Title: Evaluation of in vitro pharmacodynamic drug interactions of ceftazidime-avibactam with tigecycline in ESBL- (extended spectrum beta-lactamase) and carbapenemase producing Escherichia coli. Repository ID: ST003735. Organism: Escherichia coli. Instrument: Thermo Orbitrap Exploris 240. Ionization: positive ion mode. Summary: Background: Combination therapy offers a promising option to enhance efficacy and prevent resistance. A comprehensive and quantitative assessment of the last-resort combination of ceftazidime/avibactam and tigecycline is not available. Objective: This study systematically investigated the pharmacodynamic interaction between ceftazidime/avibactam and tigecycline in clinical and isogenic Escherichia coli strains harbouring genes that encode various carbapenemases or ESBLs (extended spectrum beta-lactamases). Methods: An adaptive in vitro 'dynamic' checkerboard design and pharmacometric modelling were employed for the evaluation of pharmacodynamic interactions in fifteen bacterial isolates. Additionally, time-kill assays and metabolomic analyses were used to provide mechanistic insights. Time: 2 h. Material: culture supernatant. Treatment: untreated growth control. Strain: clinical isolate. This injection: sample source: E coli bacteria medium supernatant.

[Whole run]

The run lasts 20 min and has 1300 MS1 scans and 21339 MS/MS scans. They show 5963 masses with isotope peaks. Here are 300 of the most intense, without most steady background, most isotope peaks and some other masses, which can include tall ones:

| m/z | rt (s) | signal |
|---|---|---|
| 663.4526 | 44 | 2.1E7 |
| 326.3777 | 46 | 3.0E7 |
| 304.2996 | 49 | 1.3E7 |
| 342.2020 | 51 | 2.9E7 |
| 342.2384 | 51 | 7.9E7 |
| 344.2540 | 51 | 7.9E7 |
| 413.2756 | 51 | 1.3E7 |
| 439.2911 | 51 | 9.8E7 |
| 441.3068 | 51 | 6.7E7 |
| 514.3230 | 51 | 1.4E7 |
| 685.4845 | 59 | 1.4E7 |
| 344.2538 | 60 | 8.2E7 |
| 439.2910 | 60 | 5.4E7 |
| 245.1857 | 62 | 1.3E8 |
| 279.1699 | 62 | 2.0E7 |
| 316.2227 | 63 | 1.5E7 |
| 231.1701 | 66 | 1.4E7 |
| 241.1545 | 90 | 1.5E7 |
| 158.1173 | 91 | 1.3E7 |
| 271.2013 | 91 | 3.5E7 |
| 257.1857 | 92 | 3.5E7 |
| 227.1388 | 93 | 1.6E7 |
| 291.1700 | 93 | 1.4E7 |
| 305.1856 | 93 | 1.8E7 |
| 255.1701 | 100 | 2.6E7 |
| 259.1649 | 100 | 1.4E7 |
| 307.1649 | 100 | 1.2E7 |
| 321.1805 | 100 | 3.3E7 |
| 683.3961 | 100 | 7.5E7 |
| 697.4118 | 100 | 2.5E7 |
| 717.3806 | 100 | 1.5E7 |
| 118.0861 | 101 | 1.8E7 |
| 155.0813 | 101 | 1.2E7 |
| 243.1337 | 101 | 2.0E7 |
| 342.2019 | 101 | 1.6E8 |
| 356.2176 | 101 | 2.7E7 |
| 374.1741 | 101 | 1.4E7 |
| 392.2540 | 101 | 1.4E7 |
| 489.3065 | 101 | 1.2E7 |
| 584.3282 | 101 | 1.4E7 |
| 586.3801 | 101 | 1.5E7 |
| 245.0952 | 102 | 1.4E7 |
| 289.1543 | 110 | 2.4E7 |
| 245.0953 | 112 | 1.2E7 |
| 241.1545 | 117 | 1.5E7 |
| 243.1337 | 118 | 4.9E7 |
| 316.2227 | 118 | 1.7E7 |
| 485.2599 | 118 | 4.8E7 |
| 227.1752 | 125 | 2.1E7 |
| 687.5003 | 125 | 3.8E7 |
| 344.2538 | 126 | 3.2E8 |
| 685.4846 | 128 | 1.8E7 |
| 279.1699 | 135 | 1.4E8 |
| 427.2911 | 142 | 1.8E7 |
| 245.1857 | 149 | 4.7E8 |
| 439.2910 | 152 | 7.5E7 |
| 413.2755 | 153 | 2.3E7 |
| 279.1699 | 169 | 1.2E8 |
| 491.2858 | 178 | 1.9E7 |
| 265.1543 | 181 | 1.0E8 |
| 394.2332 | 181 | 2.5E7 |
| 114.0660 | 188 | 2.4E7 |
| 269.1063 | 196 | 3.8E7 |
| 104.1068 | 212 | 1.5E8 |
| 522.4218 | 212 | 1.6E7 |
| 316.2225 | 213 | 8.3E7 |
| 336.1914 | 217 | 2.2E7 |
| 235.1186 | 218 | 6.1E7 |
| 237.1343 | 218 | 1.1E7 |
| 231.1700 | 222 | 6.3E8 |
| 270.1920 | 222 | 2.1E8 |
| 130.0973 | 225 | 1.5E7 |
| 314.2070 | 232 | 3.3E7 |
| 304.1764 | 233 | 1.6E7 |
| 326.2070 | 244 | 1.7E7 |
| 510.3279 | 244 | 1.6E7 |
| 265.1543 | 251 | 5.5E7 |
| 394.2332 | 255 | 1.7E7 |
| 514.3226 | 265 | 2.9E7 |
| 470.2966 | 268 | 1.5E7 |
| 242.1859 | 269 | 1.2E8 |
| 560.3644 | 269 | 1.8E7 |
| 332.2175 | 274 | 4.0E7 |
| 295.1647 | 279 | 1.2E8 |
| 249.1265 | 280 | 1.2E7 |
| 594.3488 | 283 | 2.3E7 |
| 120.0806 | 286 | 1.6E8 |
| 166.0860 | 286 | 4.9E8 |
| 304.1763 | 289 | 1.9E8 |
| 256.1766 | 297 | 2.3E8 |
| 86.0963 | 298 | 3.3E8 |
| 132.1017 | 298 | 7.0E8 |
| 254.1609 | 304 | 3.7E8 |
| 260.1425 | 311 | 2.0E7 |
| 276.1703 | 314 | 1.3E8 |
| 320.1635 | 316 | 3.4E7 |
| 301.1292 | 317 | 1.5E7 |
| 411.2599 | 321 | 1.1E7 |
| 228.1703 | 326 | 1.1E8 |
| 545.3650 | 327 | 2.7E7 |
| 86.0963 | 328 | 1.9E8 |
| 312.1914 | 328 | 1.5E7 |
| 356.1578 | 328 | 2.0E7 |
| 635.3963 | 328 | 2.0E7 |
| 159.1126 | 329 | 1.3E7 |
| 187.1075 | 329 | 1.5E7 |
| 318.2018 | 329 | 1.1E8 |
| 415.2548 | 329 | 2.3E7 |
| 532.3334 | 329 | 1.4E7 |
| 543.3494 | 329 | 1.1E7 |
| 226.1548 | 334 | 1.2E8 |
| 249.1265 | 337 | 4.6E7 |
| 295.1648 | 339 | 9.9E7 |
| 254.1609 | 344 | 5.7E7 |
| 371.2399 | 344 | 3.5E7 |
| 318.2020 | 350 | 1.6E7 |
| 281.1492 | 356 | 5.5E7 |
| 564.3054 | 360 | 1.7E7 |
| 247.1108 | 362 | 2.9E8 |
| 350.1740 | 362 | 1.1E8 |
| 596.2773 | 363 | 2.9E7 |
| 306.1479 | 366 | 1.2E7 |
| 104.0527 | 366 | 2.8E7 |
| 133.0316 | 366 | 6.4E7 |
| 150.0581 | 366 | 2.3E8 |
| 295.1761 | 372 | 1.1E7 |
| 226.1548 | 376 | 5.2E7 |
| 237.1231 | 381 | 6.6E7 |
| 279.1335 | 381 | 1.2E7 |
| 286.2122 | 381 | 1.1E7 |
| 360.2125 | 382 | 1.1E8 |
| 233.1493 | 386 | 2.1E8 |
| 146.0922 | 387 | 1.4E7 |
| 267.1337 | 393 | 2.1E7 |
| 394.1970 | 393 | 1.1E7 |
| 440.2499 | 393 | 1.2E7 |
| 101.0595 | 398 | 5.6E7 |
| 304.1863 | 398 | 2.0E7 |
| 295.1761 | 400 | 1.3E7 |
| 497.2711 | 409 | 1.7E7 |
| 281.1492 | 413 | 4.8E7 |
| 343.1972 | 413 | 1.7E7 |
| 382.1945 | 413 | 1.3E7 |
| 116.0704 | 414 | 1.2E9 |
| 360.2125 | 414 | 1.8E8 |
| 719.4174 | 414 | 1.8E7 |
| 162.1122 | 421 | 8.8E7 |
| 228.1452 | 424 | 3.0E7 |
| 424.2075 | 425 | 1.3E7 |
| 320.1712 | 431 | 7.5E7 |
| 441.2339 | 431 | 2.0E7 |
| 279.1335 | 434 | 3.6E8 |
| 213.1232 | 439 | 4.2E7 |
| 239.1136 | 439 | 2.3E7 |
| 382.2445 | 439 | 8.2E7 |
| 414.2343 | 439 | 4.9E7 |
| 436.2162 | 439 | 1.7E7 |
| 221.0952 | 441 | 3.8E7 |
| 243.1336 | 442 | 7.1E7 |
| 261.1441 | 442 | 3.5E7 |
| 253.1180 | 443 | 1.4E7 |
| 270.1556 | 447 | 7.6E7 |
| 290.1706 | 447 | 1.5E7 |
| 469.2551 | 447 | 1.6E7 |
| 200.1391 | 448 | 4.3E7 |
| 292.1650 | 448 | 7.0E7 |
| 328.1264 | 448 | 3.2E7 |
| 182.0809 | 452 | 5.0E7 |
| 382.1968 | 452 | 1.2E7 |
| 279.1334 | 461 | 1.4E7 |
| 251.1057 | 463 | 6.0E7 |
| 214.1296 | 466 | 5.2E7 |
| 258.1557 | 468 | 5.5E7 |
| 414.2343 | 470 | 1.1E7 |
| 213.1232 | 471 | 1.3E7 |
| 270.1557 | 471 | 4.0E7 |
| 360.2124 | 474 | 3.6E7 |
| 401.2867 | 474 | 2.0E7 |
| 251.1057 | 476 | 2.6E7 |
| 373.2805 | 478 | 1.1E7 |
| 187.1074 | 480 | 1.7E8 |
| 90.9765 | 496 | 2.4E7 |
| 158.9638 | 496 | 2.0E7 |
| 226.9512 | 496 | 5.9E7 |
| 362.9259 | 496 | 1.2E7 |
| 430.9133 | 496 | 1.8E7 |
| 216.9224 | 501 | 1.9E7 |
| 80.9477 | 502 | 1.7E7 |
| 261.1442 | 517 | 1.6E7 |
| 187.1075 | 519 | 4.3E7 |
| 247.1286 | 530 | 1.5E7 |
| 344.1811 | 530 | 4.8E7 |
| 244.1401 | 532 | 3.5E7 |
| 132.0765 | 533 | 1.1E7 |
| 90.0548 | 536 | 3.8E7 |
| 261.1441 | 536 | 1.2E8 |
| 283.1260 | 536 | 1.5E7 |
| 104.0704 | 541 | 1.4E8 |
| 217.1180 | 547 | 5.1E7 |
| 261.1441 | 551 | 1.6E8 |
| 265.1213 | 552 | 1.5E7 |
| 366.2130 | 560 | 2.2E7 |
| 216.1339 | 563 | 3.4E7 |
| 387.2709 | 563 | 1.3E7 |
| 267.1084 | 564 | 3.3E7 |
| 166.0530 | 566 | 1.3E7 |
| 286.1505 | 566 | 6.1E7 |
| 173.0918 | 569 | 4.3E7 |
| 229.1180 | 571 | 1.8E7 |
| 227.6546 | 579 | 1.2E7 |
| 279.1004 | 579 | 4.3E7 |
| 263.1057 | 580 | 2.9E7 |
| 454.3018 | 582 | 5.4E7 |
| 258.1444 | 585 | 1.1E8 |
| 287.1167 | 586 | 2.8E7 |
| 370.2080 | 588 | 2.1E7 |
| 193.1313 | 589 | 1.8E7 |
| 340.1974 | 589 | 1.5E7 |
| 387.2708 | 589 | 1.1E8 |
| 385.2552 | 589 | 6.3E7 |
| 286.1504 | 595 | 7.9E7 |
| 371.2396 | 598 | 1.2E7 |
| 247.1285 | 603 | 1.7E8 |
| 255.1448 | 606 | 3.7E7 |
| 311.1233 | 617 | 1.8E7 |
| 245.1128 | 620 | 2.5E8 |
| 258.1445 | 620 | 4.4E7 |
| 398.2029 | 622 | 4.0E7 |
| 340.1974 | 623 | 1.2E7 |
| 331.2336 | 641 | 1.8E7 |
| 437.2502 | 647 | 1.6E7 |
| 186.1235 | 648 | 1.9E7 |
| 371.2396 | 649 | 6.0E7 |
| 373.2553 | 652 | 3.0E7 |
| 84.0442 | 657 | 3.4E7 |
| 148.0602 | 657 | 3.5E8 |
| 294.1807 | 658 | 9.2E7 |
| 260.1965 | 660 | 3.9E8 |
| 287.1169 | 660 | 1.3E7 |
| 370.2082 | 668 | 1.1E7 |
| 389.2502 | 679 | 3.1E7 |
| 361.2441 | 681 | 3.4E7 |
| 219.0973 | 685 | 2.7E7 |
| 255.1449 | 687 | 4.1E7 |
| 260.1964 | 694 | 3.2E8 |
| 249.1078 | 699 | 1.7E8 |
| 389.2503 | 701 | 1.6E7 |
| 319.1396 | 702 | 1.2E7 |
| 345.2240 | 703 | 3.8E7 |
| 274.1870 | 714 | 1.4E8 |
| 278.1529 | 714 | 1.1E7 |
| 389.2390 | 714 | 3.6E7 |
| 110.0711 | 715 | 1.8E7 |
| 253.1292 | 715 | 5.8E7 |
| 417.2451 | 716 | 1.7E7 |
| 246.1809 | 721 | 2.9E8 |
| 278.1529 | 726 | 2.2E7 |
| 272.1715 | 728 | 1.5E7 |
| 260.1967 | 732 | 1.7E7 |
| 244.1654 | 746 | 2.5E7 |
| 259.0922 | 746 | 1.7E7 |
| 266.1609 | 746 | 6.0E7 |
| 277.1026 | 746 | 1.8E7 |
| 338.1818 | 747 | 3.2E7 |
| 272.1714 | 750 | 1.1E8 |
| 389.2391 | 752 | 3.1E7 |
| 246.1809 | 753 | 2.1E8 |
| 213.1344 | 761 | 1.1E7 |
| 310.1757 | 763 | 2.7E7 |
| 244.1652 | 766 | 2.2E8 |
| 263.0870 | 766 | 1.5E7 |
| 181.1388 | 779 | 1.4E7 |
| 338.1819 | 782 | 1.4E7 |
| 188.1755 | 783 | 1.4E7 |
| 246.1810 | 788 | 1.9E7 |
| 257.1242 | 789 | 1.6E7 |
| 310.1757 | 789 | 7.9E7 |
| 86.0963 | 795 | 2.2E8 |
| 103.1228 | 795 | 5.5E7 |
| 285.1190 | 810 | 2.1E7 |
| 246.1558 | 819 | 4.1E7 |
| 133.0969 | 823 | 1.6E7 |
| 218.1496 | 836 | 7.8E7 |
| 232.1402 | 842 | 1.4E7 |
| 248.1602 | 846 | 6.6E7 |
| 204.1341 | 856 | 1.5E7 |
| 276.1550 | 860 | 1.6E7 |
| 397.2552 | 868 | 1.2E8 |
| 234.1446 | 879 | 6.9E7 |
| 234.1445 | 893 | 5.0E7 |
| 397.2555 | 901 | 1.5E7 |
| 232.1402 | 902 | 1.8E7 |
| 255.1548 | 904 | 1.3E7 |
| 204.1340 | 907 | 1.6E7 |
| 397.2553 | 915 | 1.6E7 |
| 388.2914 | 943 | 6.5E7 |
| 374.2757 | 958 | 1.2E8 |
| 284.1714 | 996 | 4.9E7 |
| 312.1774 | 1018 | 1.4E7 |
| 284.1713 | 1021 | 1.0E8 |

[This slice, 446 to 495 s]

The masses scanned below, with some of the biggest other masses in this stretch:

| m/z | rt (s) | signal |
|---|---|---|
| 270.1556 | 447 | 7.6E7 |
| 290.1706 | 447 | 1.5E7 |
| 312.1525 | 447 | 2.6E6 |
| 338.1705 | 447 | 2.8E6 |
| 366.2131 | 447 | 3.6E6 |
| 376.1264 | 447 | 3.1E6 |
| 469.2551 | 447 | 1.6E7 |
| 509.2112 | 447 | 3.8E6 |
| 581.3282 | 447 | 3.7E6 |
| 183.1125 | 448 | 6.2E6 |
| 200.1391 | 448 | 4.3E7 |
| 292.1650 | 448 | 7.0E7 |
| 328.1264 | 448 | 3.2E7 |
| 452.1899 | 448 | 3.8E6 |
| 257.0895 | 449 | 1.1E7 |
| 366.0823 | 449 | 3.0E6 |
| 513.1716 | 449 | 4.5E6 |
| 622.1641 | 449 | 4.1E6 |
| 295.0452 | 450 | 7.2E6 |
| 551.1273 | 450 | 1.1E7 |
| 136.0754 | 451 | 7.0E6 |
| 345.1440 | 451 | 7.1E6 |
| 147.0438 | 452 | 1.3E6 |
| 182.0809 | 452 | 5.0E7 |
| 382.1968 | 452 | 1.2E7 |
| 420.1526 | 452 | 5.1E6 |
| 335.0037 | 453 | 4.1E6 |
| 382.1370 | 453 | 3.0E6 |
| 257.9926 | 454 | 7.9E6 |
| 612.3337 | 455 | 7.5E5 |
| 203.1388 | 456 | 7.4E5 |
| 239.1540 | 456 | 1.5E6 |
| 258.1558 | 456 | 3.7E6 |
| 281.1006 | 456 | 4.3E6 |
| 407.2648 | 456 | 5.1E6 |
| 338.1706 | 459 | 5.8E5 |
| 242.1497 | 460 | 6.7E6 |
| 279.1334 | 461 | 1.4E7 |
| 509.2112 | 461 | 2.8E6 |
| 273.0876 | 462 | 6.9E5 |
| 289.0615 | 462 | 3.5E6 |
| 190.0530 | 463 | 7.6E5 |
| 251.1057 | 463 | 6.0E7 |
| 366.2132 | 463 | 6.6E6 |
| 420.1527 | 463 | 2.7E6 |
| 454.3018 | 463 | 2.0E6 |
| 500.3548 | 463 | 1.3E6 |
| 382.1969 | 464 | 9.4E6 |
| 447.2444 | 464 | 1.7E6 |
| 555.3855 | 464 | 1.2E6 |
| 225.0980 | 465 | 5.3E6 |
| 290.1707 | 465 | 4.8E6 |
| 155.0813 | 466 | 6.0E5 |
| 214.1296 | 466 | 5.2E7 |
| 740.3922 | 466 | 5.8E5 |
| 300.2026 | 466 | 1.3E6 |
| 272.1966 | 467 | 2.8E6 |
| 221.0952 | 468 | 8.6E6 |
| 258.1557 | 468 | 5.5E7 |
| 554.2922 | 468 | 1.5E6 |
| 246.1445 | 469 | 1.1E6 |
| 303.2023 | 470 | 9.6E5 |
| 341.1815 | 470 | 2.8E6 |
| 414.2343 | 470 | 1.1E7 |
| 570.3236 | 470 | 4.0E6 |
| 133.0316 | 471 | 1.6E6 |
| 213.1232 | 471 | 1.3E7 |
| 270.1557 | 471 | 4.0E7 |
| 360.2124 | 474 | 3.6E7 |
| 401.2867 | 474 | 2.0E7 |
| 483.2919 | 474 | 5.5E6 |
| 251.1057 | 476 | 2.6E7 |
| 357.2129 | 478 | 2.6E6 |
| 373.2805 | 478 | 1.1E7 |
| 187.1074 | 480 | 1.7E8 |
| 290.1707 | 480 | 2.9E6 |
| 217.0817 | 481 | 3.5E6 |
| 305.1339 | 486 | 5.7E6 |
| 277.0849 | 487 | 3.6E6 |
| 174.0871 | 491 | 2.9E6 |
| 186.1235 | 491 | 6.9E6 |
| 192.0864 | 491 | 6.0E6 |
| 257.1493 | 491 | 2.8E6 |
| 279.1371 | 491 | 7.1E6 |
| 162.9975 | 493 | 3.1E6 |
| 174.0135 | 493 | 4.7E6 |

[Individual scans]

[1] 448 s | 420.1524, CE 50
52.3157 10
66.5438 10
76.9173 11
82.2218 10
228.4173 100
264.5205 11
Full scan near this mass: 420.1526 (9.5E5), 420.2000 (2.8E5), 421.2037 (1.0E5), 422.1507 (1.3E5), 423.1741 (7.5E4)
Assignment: Composition C18H27KN3O6+; not identified further. This ion alone may not settle the call. Some main peaks are unassigned, so the spectrum may be mixed.

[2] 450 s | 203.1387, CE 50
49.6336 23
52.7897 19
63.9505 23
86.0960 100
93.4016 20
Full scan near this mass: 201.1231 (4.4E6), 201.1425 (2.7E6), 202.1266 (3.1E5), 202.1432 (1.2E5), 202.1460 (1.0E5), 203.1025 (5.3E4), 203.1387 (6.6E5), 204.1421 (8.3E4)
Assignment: C9H19N2O3+; most likely C9H18N2O3 as [M+H]+. No structure assigned. Class: Carboxylic acids and derivatives. A better scan would help confirm this.
Ranked candidates for C9H18N2O3 [M+H]+: Ala-Ile, CCC(C)C(NC(=O)C(C)N)C(=O)O (22%) | Ala-Leu, CC(C)CC(NC(=O)C(C)N)C(=O)O (4%) | something else (74%)
Peak assignments: m/z 86.0960 C5H12N+

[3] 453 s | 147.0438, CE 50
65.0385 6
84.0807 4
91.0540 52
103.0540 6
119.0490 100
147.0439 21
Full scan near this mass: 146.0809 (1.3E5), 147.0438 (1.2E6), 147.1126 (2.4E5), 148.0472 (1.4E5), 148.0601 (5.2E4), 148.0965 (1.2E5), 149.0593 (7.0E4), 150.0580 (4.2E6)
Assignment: Composition C9H7O2+; not identified further. Possibly formed in the source.
Peak assignments: m/z 147.0439 C9H7O2+ (precursor) | m/z 119.0490 C8H7O+ (CO lost) | m/z 103.0540 C8H7+ (CO2 lost) | m/z 91.0540 C7H7+ (C2O2 lost) | m/z 65.0385 C5H5+ (C4H2O2 lost)

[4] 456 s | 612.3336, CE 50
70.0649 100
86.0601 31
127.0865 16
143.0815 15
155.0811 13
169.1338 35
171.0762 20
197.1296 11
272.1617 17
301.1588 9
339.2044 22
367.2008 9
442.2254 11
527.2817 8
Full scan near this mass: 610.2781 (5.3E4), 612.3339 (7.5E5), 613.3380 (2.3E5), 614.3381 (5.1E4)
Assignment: C27H46N7O9+; most likely C27H45N7O9 as [M+H]+. No structure assigned. Class: Polypeptides.
Peak assignments: m/z 527.2817 C23H39N6O8+ (C4H7NO lost) | m/z 442.2254 C14H32N7O9+ | m/z 301.1588 C22H21O+ | m/z 272.1617 C13H18N7+ | m/z 171.0762 C7H11N2O3+ | m/z 169.1338 C9H17N2O+ | m/z 155.0811 C7H11N2O2+ | m/z 143.0815 C6H11N2O2+ | m/z 127.0865 C6H11N2O+ | m/z 86.0601 C4H8NO+ | m/z 70.0649 C4H8N+

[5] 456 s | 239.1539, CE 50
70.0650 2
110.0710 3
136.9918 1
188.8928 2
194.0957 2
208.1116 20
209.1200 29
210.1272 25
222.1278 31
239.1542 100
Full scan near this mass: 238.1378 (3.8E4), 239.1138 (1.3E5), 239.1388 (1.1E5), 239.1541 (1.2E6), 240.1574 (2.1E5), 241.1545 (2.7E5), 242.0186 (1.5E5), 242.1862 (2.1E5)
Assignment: Composition C16H19N2+; not identified further.
Peak assignments: m/z 239.1542 C16H19N2+ (precursor) | m/z 222.1278 C16H16N+ (NH3 lost) | m/z 210.1272 C15H16N+ (CH3N lost) | m/z 209.1200 C15H15N+• | m/z 208.1116 C15H14N+ (CH5N lost) | m/z 194.0957 C14H12N+ (C2H7N lost) | m/z 70.0650 C4H8N+

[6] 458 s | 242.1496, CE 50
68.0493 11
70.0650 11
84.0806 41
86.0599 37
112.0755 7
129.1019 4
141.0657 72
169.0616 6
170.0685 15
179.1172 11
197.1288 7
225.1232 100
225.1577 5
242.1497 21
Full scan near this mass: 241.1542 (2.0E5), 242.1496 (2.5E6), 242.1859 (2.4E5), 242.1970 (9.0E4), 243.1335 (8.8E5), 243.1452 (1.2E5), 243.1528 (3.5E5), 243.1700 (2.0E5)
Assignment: C11H20N3O3+; most likely C11H19N3O3 as [M+H]+. No structure assigned. Class: Carboxylic acids and derivatives.
Ranked candidates for C11H19N3O3 [M+H]+: NCCCCC1NC(=O)C2CC(O)CN2C1=O (in silico) (12%) | something else (88%)
Peak assignments: m/z 242.1497 C11H20N3O3+ (precursor) | m/z 225.1232 C11H17N2O3+ (NH3 lost) | m/z 197.1288 C10H17N2O2+ (CH3NO lost) | m/z 179.1172 C10H15N2O+ (CH5NO2 lost) | m/z 170.0685 C7H10N2O3+• | m/z 169.0616 C7H9N2O3+ (C4H11N lost) | m/z 141.0657 C6H9N2O2+ | m/z 112.0755 C6H10NO+ | m/z 86.0599 C4H8NO+ | m/z 84.0806 C5H10N+ | m/z 70.0650 C4H8N+ | m/z 68.0493 C4H6N+

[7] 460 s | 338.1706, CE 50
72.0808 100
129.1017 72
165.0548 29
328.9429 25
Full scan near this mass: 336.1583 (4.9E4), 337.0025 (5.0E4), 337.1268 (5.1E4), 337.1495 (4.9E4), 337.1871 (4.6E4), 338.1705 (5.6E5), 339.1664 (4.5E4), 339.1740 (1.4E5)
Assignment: C16H24N3O5+; most likely C16H23N3O5 as [M+H]+. No structure assigned.
Ranked candidates for C16H23N3O5 [M+H]+: Gly-Val-Tyr, CC(C)C(NC(=O)CN)C(=O)NC(Cc1ccc(O)cc1)C(=O)O (13%) | Val-Gly-Tyr, CC(C)C(N)C(=O)NCC(=O)NC(Cc1ccc(O)cc1)C(=O)O (5%) | something else (82%)
Peak assignments: m/z 165.0548 C9H9O3+ | m/z 129.1017 C6H13N2O+ | m/z 72.0808 C4H10N+

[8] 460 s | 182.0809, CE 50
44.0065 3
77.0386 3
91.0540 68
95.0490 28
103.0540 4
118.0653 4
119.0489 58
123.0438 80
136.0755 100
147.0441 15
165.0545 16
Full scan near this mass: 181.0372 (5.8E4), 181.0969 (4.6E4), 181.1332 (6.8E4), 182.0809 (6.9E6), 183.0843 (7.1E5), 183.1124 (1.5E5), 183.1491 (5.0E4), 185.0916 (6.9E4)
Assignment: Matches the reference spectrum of Tyrosine. Formula C9H11NO3, ion [M+H]+, structure NC(Cc1ccc(O)cc1)C(=O)O. Class: Organic acids and derivatives > Carboxylic acids and derivatives.
Peak assignments: m/z 165.0545 C9H9O3+ (NH3 lost) | m/z 147.0441 C9H7O2+ (H2O + NH3 lost) | m/z 136.0755 C8H10NO+ (CH2O2 lost) | m/z 123.0438 C7H7O2+ (C2H5NO lost) | m/z 119.0489 C8H7O+ (CH5NO2 lost) | m/z 118.0653 C8H8N+ (CH2O2 + H2O lost) | m/z 103.0540 C8H7+ (CH5NO3 lost) | m/z 95.0490 C6H7O+ (C3H5NO2 lost) | m/z 91.0540 C7H7+ (C2H5NO3 lost)

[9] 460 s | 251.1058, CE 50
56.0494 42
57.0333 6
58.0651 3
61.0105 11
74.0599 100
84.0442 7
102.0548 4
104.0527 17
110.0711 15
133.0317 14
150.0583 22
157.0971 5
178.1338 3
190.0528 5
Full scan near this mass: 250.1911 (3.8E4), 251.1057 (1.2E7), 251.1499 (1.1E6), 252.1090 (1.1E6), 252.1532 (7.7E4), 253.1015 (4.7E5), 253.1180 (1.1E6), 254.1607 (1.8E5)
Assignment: Level 3: C9H18N2O4S | [M+H]+ | Thr-Met or isomer | C(CCSC)(NC(=O)C(N)C(C)O)C(=O)O. Compound class: Carboxylic acids and derivatives.
Peak assignments: m/z 190.0528 C7H12NO3S+ (C2H7NO lost) | m/z 157.0971 C7H13N2O2+ (C2H6O2S lost) | m/z 150.0583 C5H12NO2S+ | m/z 133.0317 C5H9O2S+ | m/z 104.0527 C4H10NS+ | m/z 102.0548 C4H8NO2+ | m/z 84.0442 C4H6NO+ | m/z 74.0599 C3H8NO+ | m/z 61.0105 C2H5S+ | m/z 58.0651 C3H8N+ | m/z 57.0333 C3H5O+ | m/z 56.0494 C3H6N+

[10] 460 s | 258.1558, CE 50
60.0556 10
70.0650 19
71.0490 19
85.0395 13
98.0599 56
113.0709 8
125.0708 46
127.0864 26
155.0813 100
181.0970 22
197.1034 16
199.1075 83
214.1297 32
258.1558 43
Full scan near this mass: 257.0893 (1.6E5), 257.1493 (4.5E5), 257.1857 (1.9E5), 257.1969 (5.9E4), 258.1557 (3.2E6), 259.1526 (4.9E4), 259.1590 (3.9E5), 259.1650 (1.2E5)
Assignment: C10H20N5O3+; most likely C10H19N5O3 as [M+H]+. No structure assigned.
Ranked candidates for C10H19N5O3 [M+H]+: CC(O)C1NC(=O)C(CCCNC(=N)N)NC1=O (in silico) (22%) | something else (78%)
Peak assignments: m/z 258.1558 C10H20N5O3+ (precursor) | m/z 214.1297 C8H16N5O2+ (C2H4O lost) | m/z 199.1075 C9H15N2O3+ (CH5N3 lost) | m/z 197.1034 C8H13N4O2+ (C2H7NO lost) | m/z 181.0970 C9H13N2O2+ (CH7N3O lost) | m/z 155.0813 C7H11N2O2+ | m/z 127.0864 C6H11N2O+ | m/z 125.0708 C6H9N2O+ | m/z 113.0709 C5H9N2O+ | m/z 98.0599 C5H8NO+ | m/z 85.0395 C3H5N2O+ | m/z 71.0490 C4H7O+ | m/z 70.0650 C4H8N+

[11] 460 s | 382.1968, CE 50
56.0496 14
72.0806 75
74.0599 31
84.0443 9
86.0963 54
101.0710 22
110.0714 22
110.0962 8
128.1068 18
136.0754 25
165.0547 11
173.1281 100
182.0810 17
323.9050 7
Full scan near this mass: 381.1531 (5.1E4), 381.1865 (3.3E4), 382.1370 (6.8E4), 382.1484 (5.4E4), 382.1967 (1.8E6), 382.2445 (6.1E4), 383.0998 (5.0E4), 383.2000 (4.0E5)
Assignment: C18H28N3O6+; most likely C18H27N3O6 as [M+H]+. No structure assigned. Class: Polypeptides.
Ranked candidates for C18H27N3O6 [M+H]+: Thr-Val-Tyr, CC(C)C(NC(=O)C(N)C(C)O)C(=O)NC(Cc1ccc(O)cc1)C(=O)O (50%) | Val-Thr-Tyr, CC(C)C(N)C(=O)NC(C(=O)NC(Cc1ccc(O)cc1)C(=O)O)C(C)O (4%) | something else (46%)
Peak assignments: m/z 182.0810 C9H12NO3+ | m/z 173.1281 C8H17N2O2+ | m/z 165.0547 C9H9O3+ | m/z 136.0754 C8H10NO+ | m/z 128.1068 C7H14NO+ | m/z 110.0962 C7H12N+ | m/z 110.0714 C5H8N3+ | m/z 101.0710 C4H9N2O+ | m/z 86.0963 C5H12N+ | m/z 84.0443 C4H6NO+ | m/z 74.0599 C3H8NO+ | m/z 72.0806 C4H10N+ | m/z 56.0496 C3H6N+

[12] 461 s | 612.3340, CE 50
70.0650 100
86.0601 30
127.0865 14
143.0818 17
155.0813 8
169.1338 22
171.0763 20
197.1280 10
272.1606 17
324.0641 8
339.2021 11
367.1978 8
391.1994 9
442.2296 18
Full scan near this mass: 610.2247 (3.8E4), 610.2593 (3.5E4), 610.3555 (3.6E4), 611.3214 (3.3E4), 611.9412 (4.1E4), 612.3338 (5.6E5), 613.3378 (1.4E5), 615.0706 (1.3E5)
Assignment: C27H46N7O9+; most likely C27H45N7O9 as [M+H]+. No structure assigned. Class: Polypeptides.
Peak assignments: m/z 442.2296 C19H32N5O7+ | m/z 367.1978 C17H27N4O5+ | m/z 339.2021 C16H27N4O4+ | m/z 197.1280 C10H17N2O2+ | m/z 171.0763 C7H11N2O3+ | m/z 169.1338 C9H17N2O+ | m/z 155.0813 C7H11N2O2+ | m/z 143.0818 C6H11N2O2+ | m/z 127.0865 C6H11N2O+ | m/z 86.0601 C4H8NO+ | m/z 70.0650 C4H8N+

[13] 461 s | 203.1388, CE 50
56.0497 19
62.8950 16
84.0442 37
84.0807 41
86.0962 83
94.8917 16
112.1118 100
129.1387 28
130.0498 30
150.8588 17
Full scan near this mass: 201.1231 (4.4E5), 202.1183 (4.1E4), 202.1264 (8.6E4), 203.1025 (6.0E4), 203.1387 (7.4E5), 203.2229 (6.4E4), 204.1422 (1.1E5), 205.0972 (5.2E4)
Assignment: Composition C9H19N2O3+; not identified further.
Peak assignments: m/z 130.0498 C5H8NO3+ (C4H11N lost) | m/z 129.1387 C7H17N2+ (C2H2O3 lost) | m/z 112.1118 C7H14N+ (C2H5NO3 lost) | m/z 86.0962 C5H12N+ | m/z 84.0807 C5H10N+ | m/z 84.0442 C4H6NO+ | m/z 56.0497 C3H6N+

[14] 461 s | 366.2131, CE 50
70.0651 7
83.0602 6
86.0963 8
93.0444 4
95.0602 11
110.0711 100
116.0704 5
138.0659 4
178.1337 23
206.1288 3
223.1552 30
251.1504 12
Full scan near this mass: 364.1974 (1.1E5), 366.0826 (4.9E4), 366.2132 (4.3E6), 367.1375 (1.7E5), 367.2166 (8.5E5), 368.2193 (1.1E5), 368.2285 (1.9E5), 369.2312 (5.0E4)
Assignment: C17H28N5O4+; most likely C17H27N5O4 as [M+H]+. No structure assigned. Class: Carboxylic acids and derivatives.
Ranked candidates for C17H27N5O4 [M+H]+: CC(C)CC(NC(=O)C(N)Cc1cnc[nH]1)C(=O)N1CCCC1C(=O)O (44%) | CCC(C)C(NC(=O)C(N)Cc1cnc[nH]1)C(=O)N1CCCC1C(=O)O (16%) | something else (40%)
Peak assignments: m/z 251.1504 C12H19N4O2+ | m/z 223.1552 C11H19N4O+ | m/z 178.1337 C10H16N3+ | m/z 116.0704 C5H10NO2+ | m/z 110.0711 C5H8N3+ | m/z 95.0602 C5H7N2+ | m/z 86.0963 C5H12N+ | m/z 83.0602 C4H7N2+ | m/z 70.0651 C4H8N+

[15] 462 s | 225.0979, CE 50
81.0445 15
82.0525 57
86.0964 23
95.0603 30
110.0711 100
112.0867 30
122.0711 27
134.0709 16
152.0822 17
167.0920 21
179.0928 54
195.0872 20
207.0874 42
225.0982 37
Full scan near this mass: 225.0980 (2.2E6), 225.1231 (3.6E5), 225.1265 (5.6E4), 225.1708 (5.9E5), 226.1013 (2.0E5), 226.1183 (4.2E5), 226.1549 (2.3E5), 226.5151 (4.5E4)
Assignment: Composition C9H13N4O3+; not identified further. Class: Carboxylic acids and derivatives.
Peak assignments: m/z 225.0982 C9H13N4O3+ (precursor) | m/z 207.0874 C9H11N4O2+ (H2O lost) | m/z 195.0872 C8H11N4O2+ (CH2O lost) | m/z 179.0928 C8H11N4O+ (CH2O2 lost) | m/z 167.0920 C7H11N4O+ (C2H2O2 lost) | m/z 152.0822 C7H10N3O+ (C2H3NO2 lost) | m/z 134.0709 C7H8N3+ (C2H5NO3 lost) | m/z 122.0711 C6H8N3+ | m/z 112.0867 C5H10N3+ | m/z 110.0711 C5H8N3+ | m/z 95.0603 C5H7N2+ | m/z 81.0445 C4H5N2+

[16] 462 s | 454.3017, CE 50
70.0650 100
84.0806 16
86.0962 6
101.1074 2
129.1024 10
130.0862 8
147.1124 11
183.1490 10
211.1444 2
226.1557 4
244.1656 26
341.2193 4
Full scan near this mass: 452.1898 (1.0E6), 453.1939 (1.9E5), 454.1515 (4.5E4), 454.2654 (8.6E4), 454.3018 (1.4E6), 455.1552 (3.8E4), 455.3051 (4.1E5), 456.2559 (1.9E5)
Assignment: C22H40N5O5+; most likely C22H39N5O5 as [M+H]+. No structure assigned. Class: Polypeptides.
Ranked candidates for C22H39N5O5 [M+H]+: CCC(C)C(N)C(=O)N1CCCC1C(=O)N1CCCC1C(=O)NC(CCCCN)C(=O)O (in silico) (20%) | something else (80%)
Peak assignments: m/z 244.1656 C11H22N3O3+ | m/z 183.1490 C10H19N2O+ | m/z 147.1124 C6H15N2O2+ | m/z 130.0862 C6H12NO2+ | m/z 129.1024 C6H13N2O+ | m/z 86.0962 C5H12N+ | m/z 84.0806 C5H10N+ | m/z 70.0650 C4H8N+

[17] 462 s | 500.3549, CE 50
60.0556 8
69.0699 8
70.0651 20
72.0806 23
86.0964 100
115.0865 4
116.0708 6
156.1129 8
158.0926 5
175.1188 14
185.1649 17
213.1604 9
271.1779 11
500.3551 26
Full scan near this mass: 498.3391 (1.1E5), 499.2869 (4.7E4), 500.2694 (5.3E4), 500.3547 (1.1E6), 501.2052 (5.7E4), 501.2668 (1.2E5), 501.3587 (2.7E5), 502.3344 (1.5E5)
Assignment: Composition C23H46N7O5+; not identified further. Class: Polypeptides.
Peak assignments: m/z 500.3551 C23H46N7O5+ (precursor) | m/z 213.1604 C11H21N2O2+ | m/z 185.1649 C10H21N2O+ | m/z 175.1188 C6H15N4O2+ | m/z 158.0926 C6H12N3O2+ | m/z 156.1129 C7H14N3O+ | m/z 116.0708 C5H10NO2+ | m/z 115.0865 C5H11N2O+ | m/z 86.0964 C5H12N+ | m/z 72.0806 C4H10N+ | m/z 70.0651 C4H8N+ | m/z 69.0699 C5H9+

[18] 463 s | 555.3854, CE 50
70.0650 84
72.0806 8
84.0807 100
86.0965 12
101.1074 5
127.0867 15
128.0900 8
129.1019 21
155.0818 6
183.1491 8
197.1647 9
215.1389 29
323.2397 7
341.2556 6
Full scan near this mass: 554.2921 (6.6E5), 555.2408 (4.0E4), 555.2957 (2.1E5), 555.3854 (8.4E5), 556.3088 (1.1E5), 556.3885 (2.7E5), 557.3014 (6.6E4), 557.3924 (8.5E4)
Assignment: C27H51N6O6+; most likely C27H50N6O6 as [M+H]+. No structure assigned. Class: Polypeptides.
Peak assignments: m/z 323.2397 C12H31N6O4+ | m/z 215.1389 C10H19N2O3+ | m/z 197.1647 C11H21N2O+ | m/z 183.1491 C10H19N2O+ | m/z 155.0818 C7H11N2O2+ | m/z 129.1019 C6H13N2O+ | m/z 127.0867 C6H11N2O+ | m/z 101.1074 C5H13N2+ | m/z 86.0965 C5H12N+ | m/z 84.0807 C5H10N+ | m/z 72.0806 C4H10N+ | m/z 70.0650 C4H8N+

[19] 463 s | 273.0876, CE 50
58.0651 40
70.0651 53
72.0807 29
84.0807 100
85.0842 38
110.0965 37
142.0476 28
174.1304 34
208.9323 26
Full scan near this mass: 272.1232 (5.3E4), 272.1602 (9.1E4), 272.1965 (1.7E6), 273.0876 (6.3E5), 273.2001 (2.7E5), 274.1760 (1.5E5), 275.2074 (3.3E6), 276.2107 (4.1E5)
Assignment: Comes out with scan 9, and together they fit one molecule, C9H18N2O4S, as [M+H]+ there and [M+Na]+ here. [M+Na]+ of C9H18N2O4S; probably Thr-Met, CSCCC(NC(=O)C(N)C(C)O)C(=O)O or a near isomer. Class: Carboxylic acids and derivatives. This ion alone may not settle the call.
Peak assignments: m/z 142.0476 C4H9NNaO3+ | m/z 110.0965 C7H12N+ | m/z 84.0807 C5H10N+ | m/z 72.0807 C4H10N+ | m/z 70.0651 C4H8N+ | m/z 58.0651 C3H8N+

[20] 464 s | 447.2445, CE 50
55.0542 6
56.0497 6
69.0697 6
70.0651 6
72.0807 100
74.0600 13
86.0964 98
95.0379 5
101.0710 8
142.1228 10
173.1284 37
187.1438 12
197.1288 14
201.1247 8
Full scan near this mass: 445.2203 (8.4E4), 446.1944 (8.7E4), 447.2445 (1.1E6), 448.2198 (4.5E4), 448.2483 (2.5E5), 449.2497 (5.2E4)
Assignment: C19H35N4O8+; most likely C19H34N4O8 as [M+H]+. No structure assigned. Class: Polypeptides.
Ranked candidates for C19H34N4O8 [M+H]+: CCC(C)C(N)C(=O)NC(C(=O)NC(C(=O)NC(CC(=O)O)C(=O)O)C(C)C)C(C)O (in silico) (14%) | something else (86%)
Peak assignments: m/z 197.1288 C10H17N2O2+ | m/z 187.1438 C9H19N2O2+ | m/z 173.1284 C8H17N2O2+ | m/z 142.1228 C8H16NO+ | m/z 101.0710 C4H9N2O+ | m/z 86.0964 C5H12N+ | m/z 74.0600 C3H8NO+ | m/z 72.0807 C4H10N+ | m/z 70.0651 C4H8N+ | m/z 69.0697 C5H9+ | m/z 56.0497 C3H6N+ | m/z 55.0542 C4H7+

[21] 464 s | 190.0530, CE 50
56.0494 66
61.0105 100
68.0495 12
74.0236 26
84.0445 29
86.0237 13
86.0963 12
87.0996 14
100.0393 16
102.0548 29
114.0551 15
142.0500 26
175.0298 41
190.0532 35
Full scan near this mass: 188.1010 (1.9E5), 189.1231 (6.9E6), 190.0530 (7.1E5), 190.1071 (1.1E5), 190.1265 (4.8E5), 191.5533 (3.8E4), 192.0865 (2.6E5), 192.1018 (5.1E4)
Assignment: Composition C7H12NO3S+; not identified further. Class: Carboxylic acids and derivatives.
Peak assignments: m/z 190.0532 C7H12NO3S+ (precursor) | m/z 142.0500 C6H8NO3+ (CH4S lost) | m/z 114.0551 C5H8NO2+ (C2H4OS lost) | m/z 102.0548 C4H8NO2+ (C3H4OS lost) | m/z 100.0393 C4H6NO2+ (C3H6OS lost) | m/z 86.0963 C5H12N+ | m/z 86.0237 C3H4NO2+ | m/z 84.0445 C4H6NO+ | m/z 74.0236 C2H4NO2+ | m/z 68.0495 C4H6N+ | m/z 61.0105 C2H5S+ | m/z 56.0494 C3H6N+

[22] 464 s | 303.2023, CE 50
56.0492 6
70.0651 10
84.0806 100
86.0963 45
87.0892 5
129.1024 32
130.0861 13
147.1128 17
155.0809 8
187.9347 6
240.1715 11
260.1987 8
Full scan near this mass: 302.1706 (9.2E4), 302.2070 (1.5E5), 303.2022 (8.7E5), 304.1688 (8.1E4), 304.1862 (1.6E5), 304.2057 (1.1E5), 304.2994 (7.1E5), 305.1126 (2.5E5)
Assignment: C13H27N4O4+; most likely C13H26N4O4 as [M+H]+. No structure assigned.
Ranked candidates for C13H26N4O4 [M+H]+: CCC(C)C(NC(N)=O)C(=O)NC(CCCCN)C(=O)O (in silico) (17%) | something else (83%)
Peak assignments: m/z 155.0809 C7H11N2O2+ | m/z 147.1128 C6H15N2O2+ | m/z 130.0861 C6H12NO2+ | m/z 129.1024 C6H13N2O+ | m/z 86.0963 C5H12N+ | m/z 84.0806 C5H10N+ | m/z 70.0651 C4H8N+ | m/z 56.0492 C3H6N+

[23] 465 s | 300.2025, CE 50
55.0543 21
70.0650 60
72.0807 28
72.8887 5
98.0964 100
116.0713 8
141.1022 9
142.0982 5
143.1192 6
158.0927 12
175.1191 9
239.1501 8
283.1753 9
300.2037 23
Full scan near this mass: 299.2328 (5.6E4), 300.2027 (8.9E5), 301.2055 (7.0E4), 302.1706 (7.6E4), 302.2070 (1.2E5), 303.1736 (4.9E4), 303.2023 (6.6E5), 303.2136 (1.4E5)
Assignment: C13H26N5O3+; most likely C13H25N5O3 as [M+H]+. No structure assigned. Class: Carboxylic acids and derivatives.
Peak assignments: m/z 300.2037 C13H26N5O3+ (precursor) | m/z 283.1753 C13H23N4O3+ (NH3 lost) | m/z 239.1501 C11H19N4O2+ (C2H7NO lost) | m/z 175.1191 C6H15N4O2+ | m/z 158.0927 C6H12N3O2+ | m/z 142.0982 C6H12N3O+ | m/z 141.1022 C7H13N2O+ | m/z 116.0713 C5H10NO2+ | m/z 98.0964 C6H12N+ | m/z 72.0807 C4H10N+ | m/z 70.0650 C4H8N+ | m/z 55.0543 C4H7+

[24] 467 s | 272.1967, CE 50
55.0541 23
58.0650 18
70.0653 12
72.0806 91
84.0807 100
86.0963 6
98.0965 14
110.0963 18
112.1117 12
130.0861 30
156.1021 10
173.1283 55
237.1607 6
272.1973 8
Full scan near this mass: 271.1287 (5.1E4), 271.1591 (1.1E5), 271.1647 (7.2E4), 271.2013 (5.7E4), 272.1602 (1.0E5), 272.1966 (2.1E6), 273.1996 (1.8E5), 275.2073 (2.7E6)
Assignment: C13H26N3O3+; most likely C13H25N3O3 as [M+H]+. No structure assigned. Class: Carboxylic acids and derivatives.
Peak assignments: m/z 272.1973 C13H26N3O3+ (precursor) | m/z 173.1283 C8H17N2O2+ (C5H9NO lost) | m/z 156.1021 C8H14NO2+ | m/z 130.0861 C6H12NO2+ | m/z 112.1117 C7H14N+ | m/z 110.0963 C7H12N+ | m/z 98.0965 C6H12N+ | m/z 86.0963 C5H12N+ | m/z 84.0807 C5H10N+ | m/z 72.0806 C4H10N+ | m/z 70.0653 C4H8N+ | m/z 58.0650 C3H8N+ | m/z 55.0541 C4H7+

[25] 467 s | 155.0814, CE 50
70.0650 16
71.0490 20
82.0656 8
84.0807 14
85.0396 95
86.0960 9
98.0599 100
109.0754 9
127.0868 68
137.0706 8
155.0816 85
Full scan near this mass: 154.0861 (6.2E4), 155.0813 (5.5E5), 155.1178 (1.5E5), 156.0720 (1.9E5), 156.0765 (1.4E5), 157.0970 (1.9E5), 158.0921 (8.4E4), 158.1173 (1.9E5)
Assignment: Composition C7H11N2O2+; not identified further. Possibly formed in the source.
Peak assignments: m/z 155.0816 C7H11N2O2+ (precursor) | m/z 137.0706 C7H9N2O+ (H2O lost) | m/z 127.0868 C6H11N2O+ (CO lost) | m/z 109.0754 C6H9N2+ (CH2O2 lost) | m/z 98.0599 C5H8NO+ (C2H3NO lost) | m/z 85.0396 C3H5N2O+ (C4H6O lost) | m/z 84.0807 C5H10N+ (C2HNO2 lost) | m/z 82.0656 C5H8N+ (C2H3NO2 lost) | m/z 71.0490 C4H7O+ (C3H4N2O lost) | m/z 70.0650 C4H8N+ (C3H3NO2 lost)

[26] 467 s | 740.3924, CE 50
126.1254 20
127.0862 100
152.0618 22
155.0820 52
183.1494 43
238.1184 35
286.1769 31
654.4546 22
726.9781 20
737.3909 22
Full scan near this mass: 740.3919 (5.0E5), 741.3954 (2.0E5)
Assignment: C41H51FN7O5+ fits the precursor's mass; [M+H]+ of C41H50FN7O5. Structure not assigned.
Peak assignments: m/z 238.1184 C11H16N3O3+ | m/z 183.1494 C10H19N2O+ | m/z 152.0618 C7H7FN3+ | m/z 127.0862 C6H11N2O+

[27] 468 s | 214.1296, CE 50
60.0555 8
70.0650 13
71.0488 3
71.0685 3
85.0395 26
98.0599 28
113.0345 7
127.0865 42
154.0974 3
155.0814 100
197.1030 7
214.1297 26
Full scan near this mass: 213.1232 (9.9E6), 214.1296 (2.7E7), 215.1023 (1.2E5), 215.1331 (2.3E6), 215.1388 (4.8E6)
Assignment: Composition C8H16N5O2+; not identified further. Class: Carboxylic acids and derivatives.
Peak assignments: m/z 214.1297 C8H16N5O2+ (precursor) | m/z 197.1030 C8H13N4O2+ (NH3 lost) | m/z 155.0814 C7H11N2O2+ (CH5N3 lost) | m/z 127.0865 C6H11N2O+ (C2H5N3O lost) | m/z 113.0345 C4H5N2O2+ | m/z 98.0599 C5H8NO+ | m/z 85.0395 C3H5N2O+ | m/z 70.0650 C4H8N+

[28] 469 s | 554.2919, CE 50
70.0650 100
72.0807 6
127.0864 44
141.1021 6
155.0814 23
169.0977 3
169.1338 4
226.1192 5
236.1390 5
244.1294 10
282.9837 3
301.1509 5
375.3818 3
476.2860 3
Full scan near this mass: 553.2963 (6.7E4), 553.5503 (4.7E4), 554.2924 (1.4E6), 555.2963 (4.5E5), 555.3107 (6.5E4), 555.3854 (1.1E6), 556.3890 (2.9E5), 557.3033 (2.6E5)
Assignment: C24H40N7O8+; most likely C24H39N7O8 as [M+H]+. No structure assigned. Class: Polypeptides.
Ranked candidates for C24H39N7O8 [M+H]+: CC(NC(=O)C1CCCN1C(=O)CNC(=O)C(NC(=O)C1CCCN1C(=O)CN)C(C)C)C(=O)NCC(=O)O (in silico) (13%) | something else (87%)
Peak assignments: m/z 301.1509 C12H21N4O5+ | m/z 236.1390 C12H18N3O2+ | m/z 226.1192 C10H16N3O3+ | m/z 155.0814 C7H11N2O2+ | m/z 141.1021 C7H13N2O+ | m/z 127.0864 C6H11N2O+ | m/z 72.0807 C4H10N+ | m/z 70.0650 C4H8N+

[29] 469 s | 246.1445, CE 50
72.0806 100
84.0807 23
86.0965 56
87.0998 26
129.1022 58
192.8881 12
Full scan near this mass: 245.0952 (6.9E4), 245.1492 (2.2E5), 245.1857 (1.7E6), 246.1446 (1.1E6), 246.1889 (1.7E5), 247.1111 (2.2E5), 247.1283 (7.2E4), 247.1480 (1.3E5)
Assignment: C10H20N3O4+; most likely C10H19N3O4 as [M+H]+. No structure assigned. Class: Carboxylic acids and derivatives.
Peak assignments: m/z 129.1022 C6H13N2O+ | m/z 86.0965 C5H12N+ | m/z 84.0807 C5H10N+ | m/z 72.0806 C4H10N+

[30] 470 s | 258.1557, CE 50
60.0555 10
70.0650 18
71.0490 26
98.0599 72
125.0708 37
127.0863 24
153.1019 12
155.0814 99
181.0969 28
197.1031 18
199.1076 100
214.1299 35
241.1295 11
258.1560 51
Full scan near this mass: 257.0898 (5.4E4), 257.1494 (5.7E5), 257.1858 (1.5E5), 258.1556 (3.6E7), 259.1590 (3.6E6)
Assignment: C10H20N5O3+; most likely C10H19N5O3 as [M+H]+. No structure assigned.
Ranked candidates for C10H19N5O3 [M+H]+: CC(O)C1NC(=O)C(CCCNC(=N)N)NC1=O (in silico) (22%) | something else (78%)
Peak assignments: m/z 258.1560 C10H20N5O3+ (precursor) | m/z 241.1295 C10H17N4O3+ (NH3 lost) | m/z 214.1299 C8H16N5O2+ (C2H4O lost) | m/z 199.1076 C9H15N2O3+ (CH5N3 lost) | m/z 197.1031 C8H13N4O2+ (C2H7NO lost) | m/z 181.0969 C9H13N2O2+ (CH7N3O lost) | m/z 155.0814 C7H11N2O2+ | m/z 153.1019 C8H13N2O+ | m/z 127.0863 C6H11N2O+ | m/z 125.0708 C6H9N2O+ | m/z 98.0599 C5H8NO+ | m/z 71.0490 C4H7O+ | m/z 70.0650 C4H8N+

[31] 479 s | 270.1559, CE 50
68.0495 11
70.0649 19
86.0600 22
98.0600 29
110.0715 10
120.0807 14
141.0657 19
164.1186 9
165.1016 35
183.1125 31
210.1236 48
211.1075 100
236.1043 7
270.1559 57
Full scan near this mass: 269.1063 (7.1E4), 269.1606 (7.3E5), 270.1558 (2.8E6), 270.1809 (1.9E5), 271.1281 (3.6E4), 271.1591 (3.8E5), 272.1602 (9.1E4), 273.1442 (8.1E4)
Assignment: C11H20N5O3+; most likely C11H19N5O3 as [M+H]+. No structure assigned. Class: Carboxylic acids and derivatives.
Ranked candidates for C11H19N5O3 [M+H]+: N=C(N)NCCCC1NC(=O)C2CC(O)CN2C1=O (in silico) (20%) | something else (80%)
Peak assignments: m/z 270.1559 C11H20N5O3+ (precursor) | m/z 211.1075 C10H15N2O3+ (CH5N3 lost) | m/z 210.1236 C10H16N3O2+ (CH4N2O lost) | m/z 183.1125 C9H15N2O2+ (C2H5N3O lost) | m/z 165.1016 C9H13N2O+ | m/z 164.1186 C9H14N3+ | m/z 141.0657 C6H9N2O2+ | m/z 120.0807 C8H10N+ | m/z 110.0715 C5H8N3+ | m/z 98.0600 C5H8NO+ | m/z 86.0600 C4H8NO+ | m/z 70.0649 C4H8N+ | m/z 68.0495 C4H6N+

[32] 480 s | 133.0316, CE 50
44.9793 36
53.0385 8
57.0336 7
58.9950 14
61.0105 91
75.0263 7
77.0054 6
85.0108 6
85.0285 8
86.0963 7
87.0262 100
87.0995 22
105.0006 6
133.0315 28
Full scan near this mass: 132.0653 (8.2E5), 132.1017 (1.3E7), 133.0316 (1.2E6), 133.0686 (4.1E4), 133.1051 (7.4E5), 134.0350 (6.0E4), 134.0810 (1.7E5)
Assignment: Composition C5H9O2S+; not identified further.
Peak assignments: m/z 133.0315 C5H9O2S+ (precursor) | m/z 105.0006 C3H5O2S+ (C2H4 lost) | m/z 87.0262 C4H7S+ (CH2O2 lost) | m/z 85.0285 C4H5O2+ (CH4S lost) | m/z 85.0108 C4H5S+ (CH4O2 lost) | m/z 77.0054 C2H5OS+ (C3H4O lost) | m/z 75.0263 C3H7S+ (C2H2O2 lost) | m/z 61.0105 C2H5S+ (C3H4O2 lost) | m/z 58.9950 C2H3S+ (C3H6O2 lost) | m/z 57.0336 C3H5O+ (C2H4OS lost) | m/z 53.0385 C4H5+ (CH4O2S lost) | m/z 44.9793 CHS+ (C4H8O2 lost)

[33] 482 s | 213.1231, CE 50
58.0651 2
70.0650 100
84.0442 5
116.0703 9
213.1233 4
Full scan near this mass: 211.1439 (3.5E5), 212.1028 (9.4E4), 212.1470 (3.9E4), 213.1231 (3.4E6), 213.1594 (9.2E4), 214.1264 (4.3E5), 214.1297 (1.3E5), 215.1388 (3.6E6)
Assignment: C10H17N2O3+; most likely C10H16N2O3 as [M+H]+. No structure assigned. Class: Carboxylic acids and derivatives.
Ranked candidates for C10H16N2O3 [M+H]+: Pro-Pro, O=C(O)C1CCCN1C(=O)C1CCCN1 (36%) | something else (64%)
Peak assignments: m/z 213.1233 C10H17N2O3+ (precursor) | m/z 116.0703 C5H10NO2+ (C5H7NO lost) | m/z 84.0442 C4H6NO+ | m/z 70.0650 C4H8N+

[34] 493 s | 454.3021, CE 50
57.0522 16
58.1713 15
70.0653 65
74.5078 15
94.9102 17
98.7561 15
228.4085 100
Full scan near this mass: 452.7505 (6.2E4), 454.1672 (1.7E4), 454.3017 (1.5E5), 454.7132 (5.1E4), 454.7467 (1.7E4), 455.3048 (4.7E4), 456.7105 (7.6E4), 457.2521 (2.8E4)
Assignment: Composition C22H40N5O5+; not identified further. A better scan would help confirm this. Some main peaks are unassigned, so the spectrum may be mixed.

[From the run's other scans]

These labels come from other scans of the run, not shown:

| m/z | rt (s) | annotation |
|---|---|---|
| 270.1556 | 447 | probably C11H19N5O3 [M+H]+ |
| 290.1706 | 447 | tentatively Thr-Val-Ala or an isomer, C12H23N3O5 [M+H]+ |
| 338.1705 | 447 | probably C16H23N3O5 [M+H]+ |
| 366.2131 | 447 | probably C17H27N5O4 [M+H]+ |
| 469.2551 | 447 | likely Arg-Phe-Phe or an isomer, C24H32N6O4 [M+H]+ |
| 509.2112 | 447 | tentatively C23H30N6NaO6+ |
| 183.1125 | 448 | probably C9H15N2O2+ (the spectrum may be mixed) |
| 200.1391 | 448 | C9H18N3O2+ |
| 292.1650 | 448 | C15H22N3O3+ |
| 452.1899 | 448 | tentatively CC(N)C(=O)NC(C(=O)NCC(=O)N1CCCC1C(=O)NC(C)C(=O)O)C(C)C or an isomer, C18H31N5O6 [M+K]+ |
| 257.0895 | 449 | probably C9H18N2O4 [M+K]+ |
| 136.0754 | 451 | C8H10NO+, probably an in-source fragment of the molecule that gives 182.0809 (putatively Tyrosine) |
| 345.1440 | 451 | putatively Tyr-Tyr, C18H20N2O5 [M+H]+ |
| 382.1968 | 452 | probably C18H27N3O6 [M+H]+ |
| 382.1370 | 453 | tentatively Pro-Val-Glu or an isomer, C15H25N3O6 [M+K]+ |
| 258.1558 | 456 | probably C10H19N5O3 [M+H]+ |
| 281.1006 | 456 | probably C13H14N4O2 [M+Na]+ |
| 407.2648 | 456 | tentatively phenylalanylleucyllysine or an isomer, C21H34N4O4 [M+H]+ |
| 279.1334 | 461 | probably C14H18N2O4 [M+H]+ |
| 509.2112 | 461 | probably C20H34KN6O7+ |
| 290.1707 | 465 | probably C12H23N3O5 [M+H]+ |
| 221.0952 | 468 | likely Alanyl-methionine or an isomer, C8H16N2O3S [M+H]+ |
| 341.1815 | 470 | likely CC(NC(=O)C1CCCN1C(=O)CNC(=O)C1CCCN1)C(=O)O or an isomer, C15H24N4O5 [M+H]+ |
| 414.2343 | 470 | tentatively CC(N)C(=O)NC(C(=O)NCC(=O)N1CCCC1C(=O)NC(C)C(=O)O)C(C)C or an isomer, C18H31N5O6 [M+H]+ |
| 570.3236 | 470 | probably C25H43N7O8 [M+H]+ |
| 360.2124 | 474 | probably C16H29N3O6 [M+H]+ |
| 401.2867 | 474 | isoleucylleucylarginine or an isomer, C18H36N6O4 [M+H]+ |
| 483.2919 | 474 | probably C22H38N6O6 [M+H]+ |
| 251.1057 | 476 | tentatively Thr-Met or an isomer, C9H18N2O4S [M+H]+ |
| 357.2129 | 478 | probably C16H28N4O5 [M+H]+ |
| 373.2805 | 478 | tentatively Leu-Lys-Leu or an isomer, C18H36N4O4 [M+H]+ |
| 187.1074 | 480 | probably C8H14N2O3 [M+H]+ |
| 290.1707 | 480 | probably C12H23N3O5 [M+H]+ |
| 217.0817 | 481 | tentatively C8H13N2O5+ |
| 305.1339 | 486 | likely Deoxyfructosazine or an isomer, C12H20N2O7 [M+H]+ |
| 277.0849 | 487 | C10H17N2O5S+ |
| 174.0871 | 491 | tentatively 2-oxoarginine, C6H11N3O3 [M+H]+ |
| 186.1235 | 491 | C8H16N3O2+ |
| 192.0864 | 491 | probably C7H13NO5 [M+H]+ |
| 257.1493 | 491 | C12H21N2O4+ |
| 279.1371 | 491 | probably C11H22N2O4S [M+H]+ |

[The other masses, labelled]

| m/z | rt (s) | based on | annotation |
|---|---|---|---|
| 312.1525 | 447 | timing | probably [M+Na]+ of the molecule that gives 290.1706 (tentatively Thr-Val-Ala or an isomer) |
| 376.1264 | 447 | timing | probably [M+K]+ of the molecule that gives 338.1705 (C16H23N3O5) |
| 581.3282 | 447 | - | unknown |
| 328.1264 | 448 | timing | probably [M+K]+ of the molecule that gives 290.1706 (tentatively Thr-Val-Ala or an isomer) |
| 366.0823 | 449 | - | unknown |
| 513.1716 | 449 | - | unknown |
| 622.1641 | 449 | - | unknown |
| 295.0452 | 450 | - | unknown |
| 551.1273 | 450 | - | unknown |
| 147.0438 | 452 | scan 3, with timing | C9H7O2+, probably an in-source fragment of the molecule that gives 182.0809 (putatively Tyrosine) |
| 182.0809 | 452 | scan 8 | putatively Tyrosine, C9H11NO3 [M+H]+ |
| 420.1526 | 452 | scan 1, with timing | probably [M+K]+ of the molecule that gives 382.1968 (C18H27N3O6) |
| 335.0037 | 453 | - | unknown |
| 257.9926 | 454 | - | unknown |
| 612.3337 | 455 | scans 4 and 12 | probably C27H45N7O9 [M+H]+ |
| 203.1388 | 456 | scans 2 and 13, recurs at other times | probably C9H18N2O3 [M+H]+ (perhaps background, or a peak's tail) |
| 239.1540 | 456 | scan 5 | C16H19N2+ |
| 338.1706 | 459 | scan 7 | probably C16H23N3O5 [M+H]+ |
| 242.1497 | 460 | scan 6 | probably C11H19N3O3 [M+H]+ |
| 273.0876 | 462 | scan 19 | likely Thr-Met or an isomer, C9H18N2O4S [M+Na]+ |
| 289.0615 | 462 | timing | probably [M+K]+ of the molecule that gives 273.0876 (likely Thr-Met or an isomer) |
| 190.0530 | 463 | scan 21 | C7H12NO3S+ |
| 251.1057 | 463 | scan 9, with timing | probably [M+H]+ of the molecule that gives 273.0876 (likely Thr-Met or an isomer) |
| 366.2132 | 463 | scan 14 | probably C17H27N5O4 [M+H]+ |
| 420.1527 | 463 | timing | probably [M+K]+ of the molecule that gives 382.1969 (C18H27N3O6) |
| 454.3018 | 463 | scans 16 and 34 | probably C22H39N5O5 [M+H]+ |
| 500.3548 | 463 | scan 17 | C23H46N7O5+ |
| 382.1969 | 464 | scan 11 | probably C18H27N3O6 [M+H]+ |
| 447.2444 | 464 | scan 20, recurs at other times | probably C19H34N4O8 [M+H]+ (perhaps background, or a peak's tail) |
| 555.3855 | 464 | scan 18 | probably C27H50N6O6 [M+H]+ |
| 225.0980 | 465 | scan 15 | C9H13N4O3+ |
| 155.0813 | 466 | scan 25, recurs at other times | C7H11N2O2+ (perhaps background, or a peak's tail) |
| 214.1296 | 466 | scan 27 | C8H16N5O2+ |
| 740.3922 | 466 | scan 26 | probably C41H50FN7O5 [M+H]+ |
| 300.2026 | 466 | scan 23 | probably C13H25N5O3 [M+H]+ |
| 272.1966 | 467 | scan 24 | probably C13H25N3O3 [M+H]+ |
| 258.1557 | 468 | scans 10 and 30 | probably C10H19N5O3 [M+H]+ |
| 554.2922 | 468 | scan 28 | probably C24H39N7O8 [M+H]+ |
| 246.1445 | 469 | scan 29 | probably C10H19N3O4 [M+H]+ |
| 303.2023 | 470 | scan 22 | probably C13H26N4O4 [M+H]+ |
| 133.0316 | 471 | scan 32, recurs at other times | C5H9O2S+ (perhaps background, or a peak's tail) |
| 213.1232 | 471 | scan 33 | probably C10H16N2O3 [M+H]+ |
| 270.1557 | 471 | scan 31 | probably C11H19N5O3 [M+H]+ |
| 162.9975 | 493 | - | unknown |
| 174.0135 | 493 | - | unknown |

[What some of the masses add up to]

- At 447 s, 3 masses probably come from one molecule, tentatively Thr-Val-Ala or an isomer (C12H23N3O5): 290.1706 [M+H]+, 312.1525 [M+Na]+ and 328.1264 [M+K]+.
- At 447 s, 2 masses probably come from one molecule, C16H23N3O5: 338.1705 [M+H]+ and 376.1264 [M+K]+.
- At 452 s, 3 masses probably come from one molecule, putatively Tyrosine (C9H11NO3): 182.0809 [M+H]+, 136.0754 fragment and 147.0438 fragment.
- At 452 s, 2 masses probably come from one molecule, C18H27N3O6: 382.1968 [M+H]+ and 420.1526 [M+K]+.
- At 462 s, 3 masses probably come from one molecule, likely Thr-Met or an isomer (C9H18N2O4S): 273.0876 [M+Na]+, 251.1057 [M+H]+ and 289.0615 [M+K]+.
- At 464 s, 2 masses probably come from one molecule, C18H27N3O6: 382.1969 [M+H]+ and 420.1527 [M+K]+.